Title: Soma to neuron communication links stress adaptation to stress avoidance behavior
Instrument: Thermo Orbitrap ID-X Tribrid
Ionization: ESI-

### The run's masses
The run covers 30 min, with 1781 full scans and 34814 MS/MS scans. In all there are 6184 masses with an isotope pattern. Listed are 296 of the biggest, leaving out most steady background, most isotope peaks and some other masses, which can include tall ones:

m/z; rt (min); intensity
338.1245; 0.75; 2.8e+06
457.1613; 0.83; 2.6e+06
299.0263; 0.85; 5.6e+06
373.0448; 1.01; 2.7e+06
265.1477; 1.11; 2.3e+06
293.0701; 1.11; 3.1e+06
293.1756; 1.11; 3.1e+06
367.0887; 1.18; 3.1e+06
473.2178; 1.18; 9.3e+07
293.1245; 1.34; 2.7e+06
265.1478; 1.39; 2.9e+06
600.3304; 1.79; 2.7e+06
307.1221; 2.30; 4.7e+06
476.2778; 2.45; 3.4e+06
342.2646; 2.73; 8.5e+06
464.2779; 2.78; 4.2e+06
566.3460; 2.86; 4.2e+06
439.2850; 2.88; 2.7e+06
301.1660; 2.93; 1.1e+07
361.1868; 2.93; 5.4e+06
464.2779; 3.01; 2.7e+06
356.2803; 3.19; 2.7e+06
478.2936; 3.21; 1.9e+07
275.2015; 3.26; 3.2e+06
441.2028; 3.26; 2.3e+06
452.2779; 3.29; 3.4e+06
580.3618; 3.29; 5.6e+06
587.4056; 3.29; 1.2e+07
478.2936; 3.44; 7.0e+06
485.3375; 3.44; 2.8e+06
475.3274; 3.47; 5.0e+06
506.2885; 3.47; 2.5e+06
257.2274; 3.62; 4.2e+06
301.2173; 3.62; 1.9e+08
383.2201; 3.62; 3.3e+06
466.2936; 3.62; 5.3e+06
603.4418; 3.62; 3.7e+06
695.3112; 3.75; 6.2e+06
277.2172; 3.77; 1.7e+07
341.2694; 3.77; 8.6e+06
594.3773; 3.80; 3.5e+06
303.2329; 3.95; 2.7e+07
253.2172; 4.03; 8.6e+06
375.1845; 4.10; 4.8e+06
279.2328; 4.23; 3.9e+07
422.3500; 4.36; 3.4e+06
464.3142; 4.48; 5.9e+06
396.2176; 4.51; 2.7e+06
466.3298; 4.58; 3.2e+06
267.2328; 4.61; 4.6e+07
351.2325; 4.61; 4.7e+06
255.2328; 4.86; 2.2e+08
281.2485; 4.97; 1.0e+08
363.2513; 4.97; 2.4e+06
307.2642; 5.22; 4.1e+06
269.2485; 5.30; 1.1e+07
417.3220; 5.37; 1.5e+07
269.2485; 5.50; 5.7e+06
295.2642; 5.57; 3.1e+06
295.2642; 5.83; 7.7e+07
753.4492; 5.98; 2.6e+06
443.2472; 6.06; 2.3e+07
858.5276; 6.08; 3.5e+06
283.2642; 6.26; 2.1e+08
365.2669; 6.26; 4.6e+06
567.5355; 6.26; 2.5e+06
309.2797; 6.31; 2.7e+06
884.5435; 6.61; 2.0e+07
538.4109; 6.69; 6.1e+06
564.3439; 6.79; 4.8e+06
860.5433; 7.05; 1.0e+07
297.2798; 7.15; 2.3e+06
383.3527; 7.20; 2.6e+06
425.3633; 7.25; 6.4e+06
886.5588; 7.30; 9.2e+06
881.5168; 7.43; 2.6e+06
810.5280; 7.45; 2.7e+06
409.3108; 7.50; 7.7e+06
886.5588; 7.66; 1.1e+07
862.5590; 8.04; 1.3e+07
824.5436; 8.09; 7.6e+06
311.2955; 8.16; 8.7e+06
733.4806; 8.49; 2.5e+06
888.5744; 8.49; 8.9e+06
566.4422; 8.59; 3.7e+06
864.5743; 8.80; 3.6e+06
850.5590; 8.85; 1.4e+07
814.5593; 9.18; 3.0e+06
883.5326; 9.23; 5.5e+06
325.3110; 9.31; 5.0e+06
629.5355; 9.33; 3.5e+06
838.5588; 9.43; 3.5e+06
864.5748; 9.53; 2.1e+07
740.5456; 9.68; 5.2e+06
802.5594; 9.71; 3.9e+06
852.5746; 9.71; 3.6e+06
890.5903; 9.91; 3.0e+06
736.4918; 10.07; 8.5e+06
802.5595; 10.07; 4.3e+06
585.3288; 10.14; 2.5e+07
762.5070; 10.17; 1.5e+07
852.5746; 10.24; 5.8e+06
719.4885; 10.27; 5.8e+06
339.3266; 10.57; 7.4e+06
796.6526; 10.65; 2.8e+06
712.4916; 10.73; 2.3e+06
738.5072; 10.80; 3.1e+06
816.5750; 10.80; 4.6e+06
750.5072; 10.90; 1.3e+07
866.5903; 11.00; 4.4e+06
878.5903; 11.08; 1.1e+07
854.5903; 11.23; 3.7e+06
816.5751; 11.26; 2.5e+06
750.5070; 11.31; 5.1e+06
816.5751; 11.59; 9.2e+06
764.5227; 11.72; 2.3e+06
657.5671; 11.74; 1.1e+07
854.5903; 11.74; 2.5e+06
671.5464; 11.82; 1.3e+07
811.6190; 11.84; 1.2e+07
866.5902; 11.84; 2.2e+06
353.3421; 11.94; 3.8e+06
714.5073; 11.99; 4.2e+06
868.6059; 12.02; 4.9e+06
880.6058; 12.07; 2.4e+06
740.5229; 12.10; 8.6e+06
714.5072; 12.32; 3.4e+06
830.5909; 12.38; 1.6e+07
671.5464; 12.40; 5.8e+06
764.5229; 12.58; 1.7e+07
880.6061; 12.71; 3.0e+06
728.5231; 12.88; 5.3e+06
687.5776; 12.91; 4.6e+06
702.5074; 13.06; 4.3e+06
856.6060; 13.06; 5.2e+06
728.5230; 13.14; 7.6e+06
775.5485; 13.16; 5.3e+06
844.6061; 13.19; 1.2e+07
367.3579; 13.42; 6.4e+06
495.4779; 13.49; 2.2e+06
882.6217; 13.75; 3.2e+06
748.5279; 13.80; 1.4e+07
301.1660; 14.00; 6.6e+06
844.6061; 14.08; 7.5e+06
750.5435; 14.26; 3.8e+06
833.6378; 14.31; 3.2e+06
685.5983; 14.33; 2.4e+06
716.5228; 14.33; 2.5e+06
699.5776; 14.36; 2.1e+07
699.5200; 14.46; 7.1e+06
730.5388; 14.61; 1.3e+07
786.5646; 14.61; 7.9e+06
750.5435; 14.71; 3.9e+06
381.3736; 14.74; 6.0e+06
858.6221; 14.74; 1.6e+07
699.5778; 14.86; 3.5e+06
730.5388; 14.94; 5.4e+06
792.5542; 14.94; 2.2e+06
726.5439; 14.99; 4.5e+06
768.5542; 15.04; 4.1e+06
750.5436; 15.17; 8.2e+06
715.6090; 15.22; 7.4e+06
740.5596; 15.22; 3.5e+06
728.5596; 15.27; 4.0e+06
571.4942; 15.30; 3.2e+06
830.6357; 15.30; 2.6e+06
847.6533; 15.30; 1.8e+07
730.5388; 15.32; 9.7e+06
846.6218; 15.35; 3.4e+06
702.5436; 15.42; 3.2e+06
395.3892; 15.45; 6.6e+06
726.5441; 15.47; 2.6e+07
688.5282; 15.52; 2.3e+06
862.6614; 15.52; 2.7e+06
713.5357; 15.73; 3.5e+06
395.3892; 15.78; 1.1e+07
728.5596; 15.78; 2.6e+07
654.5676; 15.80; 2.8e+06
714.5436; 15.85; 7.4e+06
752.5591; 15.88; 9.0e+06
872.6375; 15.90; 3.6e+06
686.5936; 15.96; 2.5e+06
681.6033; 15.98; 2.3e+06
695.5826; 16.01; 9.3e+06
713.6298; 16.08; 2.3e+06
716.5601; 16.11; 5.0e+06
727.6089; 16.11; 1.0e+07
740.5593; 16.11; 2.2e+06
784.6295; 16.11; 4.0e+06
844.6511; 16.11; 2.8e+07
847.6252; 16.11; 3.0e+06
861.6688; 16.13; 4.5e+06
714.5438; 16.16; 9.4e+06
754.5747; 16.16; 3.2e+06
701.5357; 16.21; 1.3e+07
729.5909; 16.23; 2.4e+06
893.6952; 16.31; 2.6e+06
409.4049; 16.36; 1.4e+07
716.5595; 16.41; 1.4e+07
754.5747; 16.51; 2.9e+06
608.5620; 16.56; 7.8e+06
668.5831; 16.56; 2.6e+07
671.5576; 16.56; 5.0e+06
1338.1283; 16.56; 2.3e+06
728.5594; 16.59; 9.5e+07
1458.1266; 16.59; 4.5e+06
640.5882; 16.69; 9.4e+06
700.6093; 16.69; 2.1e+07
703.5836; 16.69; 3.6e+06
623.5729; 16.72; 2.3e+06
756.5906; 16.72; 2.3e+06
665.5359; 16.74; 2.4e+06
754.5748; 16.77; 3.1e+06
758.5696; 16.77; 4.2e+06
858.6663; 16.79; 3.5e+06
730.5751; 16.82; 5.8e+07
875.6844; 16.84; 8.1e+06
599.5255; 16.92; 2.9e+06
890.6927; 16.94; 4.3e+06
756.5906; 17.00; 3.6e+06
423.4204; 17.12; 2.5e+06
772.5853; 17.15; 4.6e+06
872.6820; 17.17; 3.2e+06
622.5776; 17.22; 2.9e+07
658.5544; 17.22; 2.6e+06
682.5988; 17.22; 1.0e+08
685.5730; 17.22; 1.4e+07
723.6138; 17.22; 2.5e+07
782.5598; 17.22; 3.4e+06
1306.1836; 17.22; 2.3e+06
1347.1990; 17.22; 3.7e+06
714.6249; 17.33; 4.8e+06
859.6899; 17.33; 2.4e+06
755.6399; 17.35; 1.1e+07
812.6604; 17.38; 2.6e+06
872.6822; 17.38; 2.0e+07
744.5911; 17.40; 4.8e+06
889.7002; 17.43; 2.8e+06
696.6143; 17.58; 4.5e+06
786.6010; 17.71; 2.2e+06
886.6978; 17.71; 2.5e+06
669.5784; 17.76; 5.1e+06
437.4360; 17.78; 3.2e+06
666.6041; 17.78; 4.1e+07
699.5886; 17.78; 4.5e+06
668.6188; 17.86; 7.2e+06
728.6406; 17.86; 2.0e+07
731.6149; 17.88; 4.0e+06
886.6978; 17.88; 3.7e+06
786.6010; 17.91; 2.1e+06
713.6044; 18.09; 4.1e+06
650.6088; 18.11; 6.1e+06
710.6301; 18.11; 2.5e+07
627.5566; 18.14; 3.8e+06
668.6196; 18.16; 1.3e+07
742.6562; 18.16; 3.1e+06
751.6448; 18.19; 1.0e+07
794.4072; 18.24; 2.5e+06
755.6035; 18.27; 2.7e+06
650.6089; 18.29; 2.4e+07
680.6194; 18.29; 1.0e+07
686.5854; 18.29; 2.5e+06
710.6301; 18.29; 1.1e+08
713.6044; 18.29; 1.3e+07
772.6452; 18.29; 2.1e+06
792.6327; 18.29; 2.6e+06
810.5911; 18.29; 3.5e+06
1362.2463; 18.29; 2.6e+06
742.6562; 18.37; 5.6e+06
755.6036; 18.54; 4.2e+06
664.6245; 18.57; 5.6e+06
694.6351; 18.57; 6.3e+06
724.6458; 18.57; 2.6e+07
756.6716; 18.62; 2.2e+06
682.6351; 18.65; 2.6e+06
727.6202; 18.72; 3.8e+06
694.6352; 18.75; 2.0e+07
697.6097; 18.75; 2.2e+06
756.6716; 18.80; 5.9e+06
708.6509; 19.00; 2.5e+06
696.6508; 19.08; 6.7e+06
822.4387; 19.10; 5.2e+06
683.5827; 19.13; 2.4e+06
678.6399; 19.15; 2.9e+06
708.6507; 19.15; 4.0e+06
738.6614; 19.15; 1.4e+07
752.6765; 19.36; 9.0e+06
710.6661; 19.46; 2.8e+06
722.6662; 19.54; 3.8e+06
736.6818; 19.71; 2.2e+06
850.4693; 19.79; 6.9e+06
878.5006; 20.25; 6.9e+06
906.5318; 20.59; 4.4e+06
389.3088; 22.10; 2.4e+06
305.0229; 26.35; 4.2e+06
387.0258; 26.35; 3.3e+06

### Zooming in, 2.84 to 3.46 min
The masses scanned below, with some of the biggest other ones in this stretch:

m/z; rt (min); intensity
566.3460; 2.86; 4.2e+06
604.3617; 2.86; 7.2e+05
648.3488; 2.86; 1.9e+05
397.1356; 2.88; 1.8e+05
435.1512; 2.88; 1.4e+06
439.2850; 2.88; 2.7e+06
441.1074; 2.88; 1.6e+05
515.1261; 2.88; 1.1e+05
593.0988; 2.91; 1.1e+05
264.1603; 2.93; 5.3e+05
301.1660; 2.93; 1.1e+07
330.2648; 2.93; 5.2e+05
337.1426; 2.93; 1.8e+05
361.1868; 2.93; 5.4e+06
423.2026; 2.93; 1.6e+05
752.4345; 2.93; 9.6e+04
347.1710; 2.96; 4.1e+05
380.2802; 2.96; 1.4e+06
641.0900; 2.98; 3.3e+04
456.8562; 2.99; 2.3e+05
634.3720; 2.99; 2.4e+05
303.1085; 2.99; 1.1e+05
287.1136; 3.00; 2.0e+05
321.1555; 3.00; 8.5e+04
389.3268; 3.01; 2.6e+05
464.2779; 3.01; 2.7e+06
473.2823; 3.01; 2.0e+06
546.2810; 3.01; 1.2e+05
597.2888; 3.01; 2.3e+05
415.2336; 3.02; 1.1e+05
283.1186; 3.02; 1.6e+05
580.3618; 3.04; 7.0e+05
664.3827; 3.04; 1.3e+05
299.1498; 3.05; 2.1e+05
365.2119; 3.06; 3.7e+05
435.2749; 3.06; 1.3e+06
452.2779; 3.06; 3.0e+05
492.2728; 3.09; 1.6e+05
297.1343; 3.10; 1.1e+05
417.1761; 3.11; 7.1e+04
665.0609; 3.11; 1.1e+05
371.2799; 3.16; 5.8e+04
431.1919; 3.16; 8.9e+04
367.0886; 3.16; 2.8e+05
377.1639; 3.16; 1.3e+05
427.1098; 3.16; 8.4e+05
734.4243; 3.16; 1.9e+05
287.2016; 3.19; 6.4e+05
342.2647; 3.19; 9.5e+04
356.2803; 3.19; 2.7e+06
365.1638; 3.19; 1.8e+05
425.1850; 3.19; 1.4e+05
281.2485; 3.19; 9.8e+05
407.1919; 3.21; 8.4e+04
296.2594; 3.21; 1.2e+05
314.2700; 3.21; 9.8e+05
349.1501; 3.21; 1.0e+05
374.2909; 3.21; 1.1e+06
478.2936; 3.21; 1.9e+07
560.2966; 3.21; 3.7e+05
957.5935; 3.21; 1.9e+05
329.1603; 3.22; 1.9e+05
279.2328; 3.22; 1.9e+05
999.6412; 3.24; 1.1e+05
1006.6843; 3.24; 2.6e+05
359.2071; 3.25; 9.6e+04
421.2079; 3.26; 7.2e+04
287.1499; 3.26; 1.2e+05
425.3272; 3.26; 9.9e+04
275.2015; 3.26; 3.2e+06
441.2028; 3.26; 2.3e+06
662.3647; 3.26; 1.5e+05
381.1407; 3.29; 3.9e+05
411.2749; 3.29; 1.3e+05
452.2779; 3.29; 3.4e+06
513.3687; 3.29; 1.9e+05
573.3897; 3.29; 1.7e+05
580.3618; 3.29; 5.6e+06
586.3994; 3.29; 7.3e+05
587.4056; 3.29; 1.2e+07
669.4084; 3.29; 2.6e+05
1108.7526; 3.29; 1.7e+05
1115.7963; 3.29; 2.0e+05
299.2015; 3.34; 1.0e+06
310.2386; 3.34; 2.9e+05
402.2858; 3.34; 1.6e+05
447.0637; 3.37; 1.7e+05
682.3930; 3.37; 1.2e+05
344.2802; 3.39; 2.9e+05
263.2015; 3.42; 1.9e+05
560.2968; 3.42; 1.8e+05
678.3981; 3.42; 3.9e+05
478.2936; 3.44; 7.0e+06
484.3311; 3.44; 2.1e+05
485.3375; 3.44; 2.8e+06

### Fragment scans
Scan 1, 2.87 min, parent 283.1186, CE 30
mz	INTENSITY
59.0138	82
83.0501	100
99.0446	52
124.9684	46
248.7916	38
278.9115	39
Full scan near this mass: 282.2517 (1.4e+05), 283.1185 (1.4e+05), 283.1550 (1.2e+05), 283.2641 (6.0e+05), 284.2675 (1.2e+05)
Tentative composition C14H19O6-. (p = 0.75) The spectrum may be mixed.
Peaks: 59.0138 C2H3O2- | 83.0501 C5H7O- | 99.0446 C5H7O2-

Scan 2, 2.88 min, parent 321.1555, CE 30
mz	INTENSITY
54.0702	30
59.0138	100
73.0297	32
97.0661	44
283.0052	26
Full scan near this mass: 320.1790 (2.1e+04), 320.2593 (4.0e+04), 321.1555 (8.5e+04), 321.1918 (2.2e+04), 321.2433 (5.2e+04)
Tentative composition C14H25O8-. (p = 0.75).
Peaks: 59.0138 C2H3O2- | 73.0297 C3H5O2- | 97.0661 C6H9O-

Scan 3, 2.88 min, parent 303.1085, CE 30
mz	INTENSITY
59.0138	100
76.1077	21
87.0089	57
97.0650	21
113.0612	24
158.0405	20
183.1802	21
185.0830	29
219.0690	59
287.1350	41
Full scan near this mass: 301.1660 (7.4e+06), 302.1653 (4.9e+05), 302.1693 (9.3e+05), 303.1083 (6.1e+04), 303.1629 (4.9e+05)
Tentative composition C13H19O8-. A better scan would help confirm this. The spectrum may be mixed.

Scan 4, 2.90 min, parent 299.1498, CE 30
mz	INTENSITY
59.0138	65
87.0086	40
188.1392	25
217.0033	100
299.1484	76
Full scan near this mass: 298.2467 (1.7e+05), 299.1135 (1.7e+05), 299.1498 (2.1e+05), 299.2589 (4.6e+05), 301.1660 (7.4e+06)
Ion formula C15H23O6-; adduct and structure open. Another ion of the same compound would help confirm this. The spectrum may be mixed.

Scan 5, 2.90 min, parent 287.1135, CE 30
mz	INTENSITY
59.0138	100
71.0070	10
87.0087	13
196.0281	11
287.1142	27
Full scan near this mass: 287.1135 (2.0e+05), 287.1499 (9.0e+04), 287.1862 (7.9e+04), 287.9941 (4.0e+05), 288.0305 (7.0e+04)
Tentative composition C13H19O7-. (p = 0.87) The spectrum may be mixed.
Peaks: 59.0138 C2H3O2- | 87.0087 C3H3O3- | 287.1142 precursor

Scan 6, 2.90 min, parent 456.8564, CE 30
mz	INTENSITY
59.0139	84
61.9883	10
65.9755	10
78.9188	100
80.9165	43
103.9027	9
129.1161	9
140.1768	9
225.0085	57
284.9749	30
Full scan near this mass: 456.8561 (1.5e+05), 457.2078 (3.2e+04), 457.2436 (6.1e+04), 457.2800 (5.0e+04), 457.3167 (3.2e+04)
Likely inorganic or metal-containing ion. (p = 0.80) The spectrum may be mixed.

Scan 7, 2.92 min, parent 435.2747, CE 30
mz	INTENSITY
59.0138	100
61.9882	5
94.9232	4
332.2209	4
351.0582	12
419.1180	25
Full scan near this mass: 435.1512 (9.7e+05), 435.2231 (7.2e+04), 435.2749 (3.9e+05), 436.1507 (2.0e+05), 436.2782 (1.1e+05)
Tentative composition C25H39O6-. A better scan would help confirm this. (p = 0.88) The spectrum may be mixed.
Peaks: 59.0138 C2H3O2-

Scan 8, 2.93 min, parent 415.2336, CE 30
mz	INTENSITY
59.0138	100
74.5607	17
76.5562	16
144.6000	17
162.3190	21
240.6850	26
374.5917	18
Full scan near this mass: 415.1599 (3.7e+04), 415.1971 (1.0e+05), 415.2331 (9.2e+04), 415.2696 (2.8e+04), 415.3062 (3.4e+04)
Ion formula C21H35O8-; adduct and structure open. A better scan would help confirm this. Some main peaks are unassigned, so the spectrum may be mixed. The spectrum may be mixed.

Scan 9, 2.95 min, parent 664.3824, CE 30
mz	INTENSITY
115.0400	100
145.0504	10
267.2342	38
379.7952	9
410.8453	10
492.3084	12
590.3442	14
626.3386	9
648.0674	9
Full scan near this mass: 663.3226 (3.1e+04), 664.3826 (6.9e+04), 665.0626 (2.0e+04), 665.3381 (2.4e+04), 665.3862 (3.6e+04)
Probably PC 22:2;O, C30H56NO9P, as [M+CH3COO]-. (p = 0.71).
Peaks: 115.0400 C5H7O3- | 145.0504 C6H9O4- | 492.3084 C24H47NO7P-

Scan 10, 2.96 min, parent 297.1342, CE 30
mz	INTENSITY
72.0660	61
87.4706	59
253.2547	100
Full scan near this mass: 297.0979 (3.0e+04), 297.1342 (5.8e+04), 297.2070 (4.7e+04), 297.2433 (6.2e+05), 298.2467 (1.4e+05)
Tentative composition C15H21O6-. A better scan would help confirm this. The spectrum may be mixed.

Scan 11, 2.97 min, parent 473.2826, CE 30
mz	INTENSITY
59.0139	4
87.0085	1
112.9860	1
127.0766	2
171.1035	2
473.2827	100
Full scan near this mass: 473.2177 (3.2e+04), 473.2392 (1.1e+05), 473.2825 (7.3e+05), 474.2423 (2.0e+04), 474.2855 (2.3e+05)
No confident match or formula.

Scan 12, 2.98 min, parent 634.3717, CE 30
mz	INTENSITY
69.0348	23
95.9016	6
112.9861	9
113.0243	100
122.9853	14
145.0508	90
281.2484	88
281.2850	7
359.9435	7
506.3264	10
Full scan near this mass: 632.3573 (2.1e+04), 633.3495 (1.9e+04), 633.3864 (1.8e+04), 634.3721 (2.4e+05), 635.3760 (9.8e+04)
Tentative composition C31H57NO10P-.
Peaks: 69.0348 C4H5O- | 113.0243 C5H5O3- | 122.9853 C2H4O4P- | 145.0508 C6H9O4- | 281.2484 C18H33O2- | 281.2850 C19H37O- | 506.3264 C25H49NO7P-

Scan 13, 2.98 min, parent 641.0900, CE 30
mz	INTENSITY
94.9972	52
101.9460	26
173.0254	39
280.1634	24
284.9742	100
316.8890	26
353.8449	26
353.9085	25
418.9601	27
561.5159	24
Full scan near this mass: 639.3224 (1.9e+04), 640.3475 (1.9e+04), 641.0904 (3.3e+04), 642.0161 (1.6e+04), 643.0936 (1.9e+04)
Likely inorganic or metal-containing ion. (p = 0.65)

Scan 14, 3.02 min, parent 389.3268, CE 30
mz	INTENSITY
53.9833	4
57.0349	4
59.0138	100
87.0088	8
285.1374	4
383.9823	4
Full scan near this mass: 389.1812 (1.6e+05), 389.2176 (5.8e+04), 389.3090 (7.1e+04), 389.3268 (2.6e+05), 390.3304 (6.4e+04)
Ion formula C22H45O5-; adduct and structure open. (p = 0.95).
Peaks: 57.0349 C3H5O- | 59.0138 C2H3O2- | 87.0088 C3H3O3-

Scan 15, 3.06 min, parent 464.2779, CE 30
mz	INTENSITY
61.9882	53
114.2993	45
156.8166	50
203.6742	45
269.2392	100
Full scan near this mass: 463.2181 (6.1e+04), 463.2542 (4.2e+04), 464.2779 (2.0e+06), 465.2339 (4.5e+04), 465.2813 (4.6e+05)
Tentative composition C22H43NO7P-. A better scan would help confirm this.

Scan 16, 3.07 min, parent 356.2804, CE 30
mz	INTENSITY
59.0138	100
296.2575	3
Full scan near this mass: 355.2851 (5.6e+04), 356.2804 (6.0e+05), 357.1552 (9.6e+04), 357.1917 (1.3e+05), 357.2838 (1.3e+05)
Ion formula C20H38NO4-; adduct and structure open. (p = 0.97).
Peaks: 59.0138 C2H3O2-

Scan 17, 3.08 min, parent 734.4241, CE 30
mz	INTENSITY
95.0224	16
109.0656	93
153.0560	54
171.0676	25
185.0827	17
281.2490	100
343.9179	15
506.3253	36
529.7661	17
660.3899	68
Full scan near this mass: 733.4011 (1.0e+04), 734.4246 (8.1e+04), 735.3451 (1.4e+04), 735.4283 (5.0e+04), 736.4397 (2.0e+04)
Ion formula C36H65NO12P-; adduct and structure open. (p = 0.97). Likely class: Glycerophospholipids.
Peaks: 109.0656 C7H9O- | 153.0560 C8H9O3- | 185.0827 C9H13O4- | 281.2490 C18H33O2- | 506.3253 C25H49NO7P- | 660.3899 C33H59NO10P-

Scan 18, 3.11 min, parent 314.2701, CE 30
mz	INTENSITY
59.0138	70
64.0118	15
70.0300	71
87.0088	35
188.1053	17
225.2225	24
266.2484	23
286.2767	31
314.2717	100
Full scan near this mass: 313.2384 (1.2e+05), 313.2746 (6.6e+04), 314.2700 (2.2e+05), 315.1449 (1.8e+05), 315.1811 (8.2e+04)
Ion formula C18H36NO3-; adduct and structure open. (p = 0.99).
Peaks: 59.0138 C2H3O2- | 70.0300 C3H4NO- | 87.0088 C3H3O3- | 225.2225 C15H29O- | 266.2484 C17H32NO- | 314.2717 precursor

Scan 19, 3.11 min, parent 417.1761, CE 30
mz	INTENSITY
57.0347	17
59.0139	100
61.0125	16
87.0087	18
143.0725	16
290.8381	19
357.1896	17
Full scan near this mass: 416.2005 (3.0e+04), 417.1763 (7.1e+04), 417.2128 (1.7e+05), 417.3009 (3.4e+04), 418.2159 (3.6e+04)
Ion formula C19H29O10-; adduct and structure open. (p = 0.98).
Peaks: 57.0347 C3H5O- | 59.0139 C2H3O2- | 87.0087 C3H3O3-

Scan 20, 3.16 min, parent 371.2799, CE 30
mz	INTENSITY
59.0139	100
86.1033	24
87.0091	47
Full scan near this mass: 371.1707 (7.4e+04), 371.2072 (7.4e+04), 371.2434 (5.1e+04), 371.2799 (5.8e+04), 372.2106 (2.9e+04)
Ion formula C21H39O5-; adduct and structure open. (p = 0.91).
Peaks: 59.0139 C2H3O2- | 87.0091 C3H3O3-

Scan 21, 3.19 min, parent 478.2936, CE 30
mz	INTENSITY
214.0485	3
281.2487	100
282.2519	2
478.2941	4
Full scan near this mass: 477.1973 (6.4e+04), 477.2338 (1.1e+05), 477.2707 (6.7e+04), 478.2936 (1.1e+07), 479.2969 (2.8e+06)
C23H45NO7P-; most likely C23H46NO7P as [M-H]-. No structure assigned. (p = 1.00). Likely class: Glycerophospholipids.
Peaks: 281.2487 C18H33O2- | 478.2941 precursor

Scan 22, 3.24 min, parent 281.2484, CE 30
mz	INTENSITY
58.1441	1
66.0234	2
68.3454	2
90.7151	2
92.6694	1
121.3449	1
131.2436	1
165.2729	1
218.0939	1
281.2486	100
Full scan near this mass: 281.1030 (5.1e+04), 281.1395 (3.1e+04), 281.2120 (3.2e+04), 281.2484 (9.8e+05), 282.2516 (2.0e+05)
Ion formula C18H33O2-; adduct and structure open. A better scan would help confirm this.

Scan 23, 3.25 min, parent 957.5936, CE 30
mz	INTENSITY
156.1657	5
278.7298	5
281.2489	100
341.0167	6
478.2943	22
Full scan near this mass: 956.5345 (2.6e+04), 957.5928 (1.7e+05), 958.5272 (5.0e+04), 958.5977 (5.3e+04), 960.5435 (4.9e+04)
Appears at about the same time as scan 21, and the two masses fit one molecule, C23H46NO7P, as [M-H]- there and [2M-H]- here. The ion is then C46H91N2O14P2-.
Peaks: 281.2489 C18H33O2- | 478.2943 C23H45NO7P-

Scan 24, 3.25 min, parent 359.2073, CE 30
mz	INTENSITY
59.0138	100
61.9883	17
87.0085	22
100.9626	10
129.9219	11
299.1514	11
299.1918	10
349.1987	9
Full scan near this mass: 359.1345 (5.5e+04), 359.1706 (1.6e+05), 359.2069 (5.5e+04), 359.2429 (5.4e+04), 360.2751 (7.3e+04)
Ion formula C18H31O7-; adduct and structure open. A better scan would help confirm this. (p = 0.96) The spectrum may be mixed.
Peaks: 59.0138 C2H3O2- | 87.0085 C3H3O3-

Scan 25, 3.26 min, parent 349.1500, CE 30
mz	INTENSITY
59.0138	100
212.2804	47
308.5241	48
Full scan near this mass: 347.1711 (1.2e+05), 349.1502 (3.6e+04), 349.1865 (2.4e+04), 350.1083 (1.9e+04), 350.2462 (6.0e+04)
Ion formula C15H25O9-; adduct and structure open. Another ion of the same compound would help confirm this. (p = 0.97).
Peaks: 59.0138 C2H3O2-

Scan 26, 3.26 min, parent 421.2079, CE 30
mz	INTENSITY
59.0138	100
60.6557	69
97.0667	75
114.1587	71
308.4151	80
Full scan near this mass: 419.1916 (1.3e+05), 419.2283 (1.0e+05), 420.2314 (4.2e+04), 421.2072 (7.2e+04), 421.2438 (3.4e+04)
Tentative composition C19H33O10-. A better scan would help confirm this. Some main peaks are unassigned, so the spectrum may be mixed.

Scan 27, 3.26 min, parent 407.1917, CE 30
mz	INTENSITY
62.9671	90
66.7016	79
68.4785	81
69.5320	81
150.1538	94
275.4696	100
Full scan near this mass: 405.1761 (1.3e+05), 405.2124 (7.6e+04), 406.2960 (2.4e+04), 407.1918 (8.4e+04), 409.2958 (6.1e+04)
Tentative composition C18H31O10-. A better scan would help confirm this. Some main peaks are unassigned, so the spectrum may be mixed.

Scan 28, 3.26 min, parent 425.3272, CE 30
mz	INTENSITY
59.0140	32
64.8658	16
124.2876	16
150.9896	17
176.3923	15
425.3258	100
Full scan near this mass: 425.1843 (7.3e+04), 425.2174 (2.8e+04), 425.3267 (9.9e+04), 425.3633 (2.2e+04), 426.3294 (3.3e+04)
Ion formula C25H45O5-; adduct and structure open. A better scan would help confirm this. The spectrum may be mixed.

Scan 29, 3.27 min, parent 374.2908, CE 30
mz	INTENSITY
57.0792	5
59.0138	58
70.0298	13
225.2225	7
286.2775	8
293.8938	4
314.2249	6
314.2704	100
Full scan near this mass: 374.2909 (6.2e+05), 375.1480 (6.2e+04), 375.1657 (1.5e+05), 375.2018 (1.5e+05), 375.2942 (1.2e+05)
Ion formula C20H40NO5-; adduct and structure open. (p = 1.00). Likely class: Carboxylic acids and derivatives.
Peaks: 59.0138 C2H3O2- | 70.0298 C3H4NO- | 225.2225 C15H29O- | 314.2704 C18H36NO3-

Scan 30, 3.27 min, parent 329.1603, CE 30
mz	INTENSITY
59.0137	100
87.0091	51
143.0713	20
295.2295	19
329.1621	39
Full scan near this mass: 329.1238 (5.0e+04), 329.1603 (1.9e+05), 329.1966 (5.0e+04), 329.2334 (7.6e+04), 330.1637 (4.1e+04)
Tentative composition C16H25O7-. A better scan would help confirm this. (p = 0.83) The spectrum may be mixed.
Peaks: 59.0137 C2H3O2- | 87.0091 C3H3O3- | 143.0713 C7H11O3- | 329.1621 precursor

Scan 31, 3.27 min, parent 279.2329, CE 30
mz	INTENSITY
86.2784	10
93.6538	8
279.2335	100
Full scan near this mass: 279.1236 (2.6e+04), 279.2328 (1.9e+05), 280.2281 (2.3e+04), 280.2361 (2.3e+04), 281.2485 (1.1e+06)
Ion formula C18H31O2-; adduct and structure open. A better scan would help confirm this.

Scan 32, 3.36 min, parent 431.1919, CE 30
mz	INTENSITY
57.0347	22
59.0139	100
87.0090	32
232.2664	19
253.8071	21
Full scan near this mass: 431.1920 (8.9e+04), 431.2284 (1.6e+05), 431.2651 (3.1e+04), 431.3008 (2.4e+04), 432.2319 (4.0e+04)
Ion formula C20H31O10-; adduct and structure open. (p = 0.93).
Peaks: 57.0347 C3H5O- | 59.0139 C2H3O2- | 87.0090 C3H3O3-

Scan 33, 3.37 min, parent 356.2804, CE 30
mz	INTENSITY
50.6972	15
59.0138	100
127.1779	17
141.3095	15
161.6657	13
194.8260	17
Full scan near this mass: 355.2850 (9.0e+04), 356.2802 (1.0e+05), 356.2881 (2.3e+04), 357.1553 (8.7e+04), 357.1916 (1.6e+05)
Ion formula C20H38NO4-; adduct and structure open. A better scan would help confirm this. (p = 0.94).
Peaks: 59.0138 C2H3O2-

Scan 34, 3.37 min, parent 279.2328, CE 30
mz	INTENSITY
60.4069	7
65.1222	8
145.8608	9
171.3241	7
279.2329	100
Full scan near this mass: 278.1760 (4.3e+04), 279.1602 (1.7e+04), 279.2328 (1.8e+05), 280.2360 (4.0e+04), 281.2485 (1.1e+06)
Ion formula C18H31O2-; adduct and structure open. A better scan would help confirm this.

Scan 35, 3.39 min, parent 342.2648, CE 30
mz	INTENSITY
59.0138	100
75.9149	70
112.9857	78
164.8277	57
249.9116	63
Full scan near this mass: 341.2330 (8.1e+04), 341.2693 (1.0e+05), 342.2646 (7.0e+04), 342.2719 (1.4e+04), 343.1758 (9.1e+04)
This mass peaks at the same time as that of scan 16, and the two masses fit one molecule, C18H35NO2, as [M+CH3COO]- there and [M+HCOO]- here. The ion is then C19H36NO4-.

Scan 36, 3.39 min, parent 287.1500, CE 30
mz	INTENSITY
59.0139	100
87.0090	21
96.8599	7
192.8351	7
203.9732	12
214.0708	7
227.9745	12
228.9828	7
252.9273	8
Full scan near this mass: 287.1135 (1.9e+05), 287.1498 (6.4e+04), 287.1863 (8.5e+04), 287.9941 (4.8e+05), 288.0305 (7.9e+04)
Tentative composition C14H23O6-. (p = 0.57) The spectrum may be mixed.
Peaks: 59.0139 C2H3O2- | 87.0090 C3H3O3-

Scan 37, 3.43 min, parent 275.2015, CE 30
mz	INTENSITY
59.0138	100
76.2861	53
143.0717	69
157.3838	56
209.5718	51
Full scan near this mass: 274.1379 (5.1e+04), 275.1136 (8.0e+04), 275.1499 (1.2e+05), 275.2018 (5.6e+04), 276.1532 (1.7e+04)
Tentative composition C18H27O2-. A better scan would help confirm this. The spectrum may be mixed.

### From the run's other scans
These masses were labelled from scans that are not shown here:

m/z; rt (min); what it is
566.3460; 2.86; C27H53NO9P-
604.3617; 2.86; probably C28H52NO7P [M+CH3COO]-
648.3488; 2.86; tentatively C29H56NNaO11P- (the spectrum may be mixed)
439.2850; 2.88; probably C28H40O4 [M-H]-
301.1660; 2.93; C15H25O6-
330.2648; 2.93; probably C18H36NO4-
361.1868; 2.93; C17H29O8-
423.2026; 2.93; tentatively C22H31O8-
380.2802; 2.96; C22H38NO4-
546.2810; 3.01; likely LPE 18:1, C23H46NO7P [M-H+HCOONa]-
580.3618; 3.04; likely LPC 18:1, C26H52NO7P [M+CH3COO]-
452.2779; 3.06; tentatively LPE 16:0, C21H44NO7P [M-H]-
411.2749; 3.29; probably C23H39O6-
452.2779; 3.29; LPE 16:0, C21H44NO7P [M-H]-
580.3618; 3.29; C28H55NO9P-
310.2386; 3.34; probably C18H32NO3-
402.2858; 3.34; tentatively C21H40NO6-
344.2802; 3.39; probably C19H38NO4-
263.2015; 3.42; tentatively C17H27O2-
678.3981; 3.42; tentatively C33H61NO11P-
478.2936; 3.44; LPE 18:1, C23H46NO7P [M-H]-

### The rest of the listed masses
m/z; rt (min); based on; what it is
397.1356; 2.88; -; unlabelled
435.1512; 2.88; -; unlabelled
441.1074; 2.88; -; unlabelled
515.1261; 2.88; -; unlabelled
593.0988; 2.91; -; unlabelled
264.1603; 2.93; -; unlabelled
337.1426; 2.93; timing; probably [M+Cl]- of the molecule that gives 301.1660 (C15H26O6)
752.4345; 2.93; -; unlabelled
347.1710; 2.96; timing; probably [M+HCOO]- of the molecule that gives 301.1660 (C15H26O6)
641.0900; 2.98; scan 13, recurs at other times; probably an inorganic or metal-containing ion (perhaps background, or a peak's tail)
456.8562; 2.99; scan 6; probably an inorganic or metal-containing ion
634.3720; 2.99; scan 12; tentatively C31H57NO10P-
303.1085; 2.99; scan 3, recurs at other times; tentatively C13H19O8- (the spectrum may be mixed) (perhaps background, or a peak's tail)
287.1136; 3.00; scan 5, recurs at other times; tentatively C13H19O7- (the spectrum may be mixed) (perhaps background, or a peak's tail)
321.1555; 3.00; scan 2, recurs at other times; tentatively C14H25O8- (perhaps background, or a peak's tail)
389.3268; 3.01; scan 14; C22H45O5-
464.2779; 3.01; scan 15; tentatively C22H43NO7P-
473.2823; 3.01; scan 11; unlabelled
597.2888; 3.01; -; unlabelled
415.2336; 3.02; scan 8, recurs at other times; probably C21H35O8- (the spectrum may be mixed) (perhaps background, or a peak's tail)
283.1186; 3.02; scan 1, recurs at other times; tentatively C14H19O6- (the spectrum may be mixed) (perhaps background, or a peak's tail)
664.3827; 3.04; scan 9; likely PC 22:2;O, C30H56NO9P [M+CH3COO]-
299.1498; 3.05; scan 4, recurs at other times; probably C15H23O6- (the spectrum may be mixed) (perhaps background, or a peak's tail)
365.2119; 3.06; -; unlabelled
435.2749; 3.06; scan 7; tentatively C25H39O6- (the spectrum may be mixed)
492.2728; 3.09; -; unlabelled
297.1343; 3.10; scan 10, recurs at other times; tentatively C15H21O6- (the spectrum may be mixed) (perhaps background, or a peak's tail)
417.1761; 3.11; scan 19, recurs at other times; C19H29O10- (perhaps background, or a peak's tail)
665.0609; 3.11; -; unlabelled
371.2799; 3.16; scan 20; C21H39O5-
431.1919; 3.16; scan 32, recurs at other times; C20H31O10- (perhaps background, or a peak's tail)
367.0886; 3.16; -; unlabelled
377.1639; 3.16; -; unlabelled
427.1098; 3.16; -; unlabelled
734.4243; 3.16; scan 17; C36H65NO12P-
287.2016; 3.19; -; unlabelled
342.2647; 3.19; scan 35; tentatively C19H36NO4- (the spectrum may be mixed)
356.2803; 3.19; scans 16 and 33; C20H38NO4-
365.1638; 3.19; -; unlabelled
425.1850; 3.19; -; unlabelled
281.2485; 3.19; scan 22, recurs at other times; probably C18H33O2- (perhaps background, or a peak's tail)
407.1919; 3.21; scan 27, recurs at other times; tentatively C18H31O10- (the spectrum may be mixed) (perhaps background, or a peak's tail)
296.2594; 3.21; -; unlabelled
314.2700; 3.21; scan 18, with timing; C18H36NO3-, probably an in-source fragment of the molecule that gives 374.2909 (C20H40NO5-)
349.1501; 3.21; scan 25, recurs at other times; probably C15H25O9- (perhaps background, or a peak's tail)
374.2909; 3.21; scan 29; C20H40NO5-
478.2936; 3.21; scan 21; probably C23H46NO7P [M-H]-
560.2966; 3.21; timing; probably [M-H+CH3COONa]- of the molecule that gives 478.2936 (C23H46NO7P)
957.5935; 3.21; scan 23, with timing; probably [2M-H]- of the molecule that gives 478.2936 (C23H46NO7P)
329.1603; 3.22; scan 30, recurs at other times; tentatively C16H25O7- (the spectrum may be mixed) (perhaps background, or a peak's tail)
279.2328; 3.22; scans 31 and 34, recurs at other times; probably C18H31O2- (perhaps background, or a peak's tail)
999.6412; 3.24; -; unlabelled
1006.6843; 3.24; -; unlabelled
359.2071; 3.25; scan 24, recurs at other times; probably C18H31O7- (the spectrum may be mixed) (perhaps background, or a peak's tail)
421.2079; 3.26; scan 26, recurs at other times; tentatively C19H33O10- (the spectrum may be mixed) (perhaps background, or a peak's tail)
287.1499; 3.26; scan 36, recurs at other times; tentatively C14H23O6- (the spectrum may be mixed) (perhaps background, or a peak's tail)
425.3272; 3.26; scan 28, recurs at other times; probably C25H45O5- (the spectrum may be mixed) (perhaps background, or a peak's tail)
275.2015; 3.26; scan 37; tentatively C18H27O2- (the spectrum may be mixed)
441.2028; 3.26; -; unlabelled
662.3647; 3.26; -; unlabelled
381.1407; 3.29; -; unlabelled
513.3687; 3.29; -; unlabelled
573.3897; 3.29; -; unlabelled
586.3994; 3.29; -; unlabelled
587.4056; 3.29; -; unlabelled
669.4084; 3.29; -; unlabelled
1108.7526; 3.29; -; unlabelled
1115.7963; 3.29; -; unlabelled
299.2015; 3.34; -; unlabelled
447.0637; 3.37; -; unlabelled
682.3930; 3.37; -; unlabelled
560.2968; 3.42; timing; probably [M-H+CH3COONa]- of the molecule that gives 478.2936 (LPE 18:1)
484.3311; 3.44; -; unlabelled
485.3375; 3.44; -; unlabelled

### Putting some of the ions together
- At 2.93 min, 3 masses probably come from one molecule, C15H26O6: 301.1660 [M-H]-, 347.1710 [M+HCOO]- and 337.1426 [M+Cl]-.
- At 3.21 min, 3 masses probably come from one molecule, C23H46NO7P: 478.2936 [M-H]-, 560.2966 [M-H+CH3COONa]- and 957.5935 [2M-H]-.
- At 3.44 min, 2 masses probably come from one molecule, LPE 18:1 (C23H46NO7P): 478.2936 [M-H]- and 560.2968 [M-H+CH3COONa]-.